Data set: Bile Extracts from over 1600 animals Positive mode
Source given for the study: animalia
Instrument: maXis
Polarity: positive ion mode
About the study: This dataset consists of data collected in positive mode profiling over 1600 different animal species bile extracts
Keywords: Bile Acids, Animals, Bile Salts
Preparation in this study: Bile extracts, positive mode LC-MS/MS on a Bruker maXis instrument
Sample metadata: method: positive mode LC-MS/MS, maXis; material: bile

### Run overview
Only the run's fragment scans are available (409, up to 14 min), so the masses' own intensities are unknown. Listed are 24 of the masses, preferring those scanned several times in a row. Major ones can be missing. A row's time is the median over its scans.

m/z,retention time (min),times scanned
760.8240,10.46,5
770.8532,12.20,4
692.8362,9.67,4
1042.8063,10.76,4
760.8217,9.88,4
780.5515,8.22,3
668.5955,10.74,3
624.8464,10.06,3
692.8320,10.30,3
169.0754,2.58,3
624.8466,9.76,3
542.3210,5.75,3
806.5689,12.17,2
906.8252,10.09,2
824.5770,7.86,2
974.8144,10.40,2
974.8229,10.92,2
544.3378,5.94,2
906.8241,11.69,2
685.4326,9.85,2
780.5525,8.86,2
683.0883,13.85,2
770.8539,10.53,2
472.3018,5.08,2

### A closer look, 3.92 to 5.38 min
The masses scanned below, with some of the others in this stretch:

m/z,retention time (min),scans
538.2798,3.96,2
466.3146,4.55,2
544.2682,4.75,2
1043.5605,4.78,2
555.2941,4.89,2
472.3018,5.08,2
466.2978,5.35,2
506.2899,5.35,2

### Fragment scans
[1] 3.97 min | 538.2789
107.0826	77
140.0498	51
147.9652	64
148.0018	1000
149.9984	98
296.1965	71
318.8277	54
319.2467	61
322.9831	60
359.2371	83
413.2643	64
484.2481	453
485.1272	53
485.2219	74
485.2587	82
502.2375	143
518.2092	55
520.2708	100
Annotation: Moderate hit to Taurocholic acid, CC(CCC(O)=NCCS(=O)(=O)O)C1CCC2C3C(O)CC4CC(O)CCC4(C)C3CC(O)C12C; C26H45NO7S as [M+Na]+. The formula is firmer than the structure. Class: Steroids and steroid derivatives.
Peak formulas, by exact mass:
520.2708 C26H43NNaO6S+ (H2O lost)
413.2643 C24H38NaO4+ (C2H7NO3S lost)
359.2371 C21H36NaOS+ (C5H9NO6 lost)

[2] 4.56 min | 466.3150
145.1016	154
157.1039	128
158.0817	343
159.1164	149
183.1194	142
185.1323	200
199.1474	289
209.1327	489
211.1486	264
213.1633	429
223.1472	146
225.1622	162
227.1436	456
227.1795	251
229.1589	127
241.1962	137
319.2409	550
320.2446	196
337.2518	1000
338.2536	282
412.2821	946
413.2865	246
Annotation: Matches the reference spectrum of glycocholic acid. Formula C26H43NO6, ion [M+H]+, structure OC(=O)CNC(=O)CCC(C)C1CCC2C3C(O)CC4CC(O)CCC4(C)C3CC(O)C12C. Compound class: Lipids and lipid-like molecules / Steroids and steroid derivatives.
Peak formulas, by exact mass:
412.2821 C26H38NO3+ (3 H2O lost)
337.2518 C24H33O+
319.2409 C24H31+
241.1962 C18H25+
229.1589 C16H21O+
227.1795 C17H23+
227.1436 C16H19O+
225.1622 C17H21+
223.1472 C17H19+
213.1633 C16H21+
211.1486 C16H19+
209.1327 C16H17+
199.1474 C15H19+
185.1323 C14H17+
159.1164 C12H15+
158.0817 C7H12NO3+
145.1016 C11H13+

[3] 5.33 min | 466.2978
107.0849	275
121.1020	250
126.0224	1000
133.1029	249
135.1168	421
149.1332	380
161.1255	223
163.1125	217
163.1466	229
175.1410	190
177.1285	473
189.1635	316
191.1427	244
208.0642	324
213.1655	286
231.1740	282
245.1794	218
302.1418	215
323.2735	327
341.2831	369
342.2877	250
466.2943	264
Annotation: Taurolithocholic acid, CC(CCC(=O)NCCS(=O)(=O)O)C1CCC2C3CCC4CC(O)CCC4(C)C3CCC12C or a close isomer (C26H45NO5S, [M+H-H2O]+). Class: Steroids and steroid derivatives.
Chance of each structure for C26H45NO5S [M+H-H2O]+:
Taurolithocholic acid, CC(CCC(=O)NCCS(=O)(=O)O)C1CCC2C3CCC4CC(O)CCC4(C)C3CCC12C (41%)
other (59%)
Peak formulas, by exact mass:
466.2943 precursor
341.2831 C24H37O+ (C2H7NO3S lost)
323.2735 C24H35+
302.1418 C14H24NO4S+ (C12H20 lost)
231.1740 C16H23O+
213.1655 C13H25S+
208.0642 C7H14NO4S+
191.1427 C13H19O+
189.1635 C14H21+
163.1125 C11H15O+
149.1332 C11H17+
135.1168 C10H15+
126.0224 C2H8NO3S+
121.1020 C9H13+
107.0849 C8H11+

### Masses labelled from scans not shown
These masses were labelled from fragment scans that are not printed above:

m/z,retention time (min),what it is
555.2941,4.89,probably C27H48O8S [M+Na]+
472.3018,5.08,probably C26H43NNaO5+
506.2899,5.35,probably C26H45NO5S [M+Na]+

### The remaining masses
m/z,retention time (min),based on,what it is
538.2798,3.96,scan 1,"tentatively Taurocholic acid or an isomer, C26H45NO7S [M+Na]+"
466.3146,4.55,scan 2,"putatively glycocholic acid, C26H43NO6 [M+H]+"
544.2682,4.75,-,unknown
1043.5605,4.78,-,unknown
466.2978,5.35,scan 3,"Taurolithocholic acid or an isomer, C26H45NO5S [M+H-H2O]+"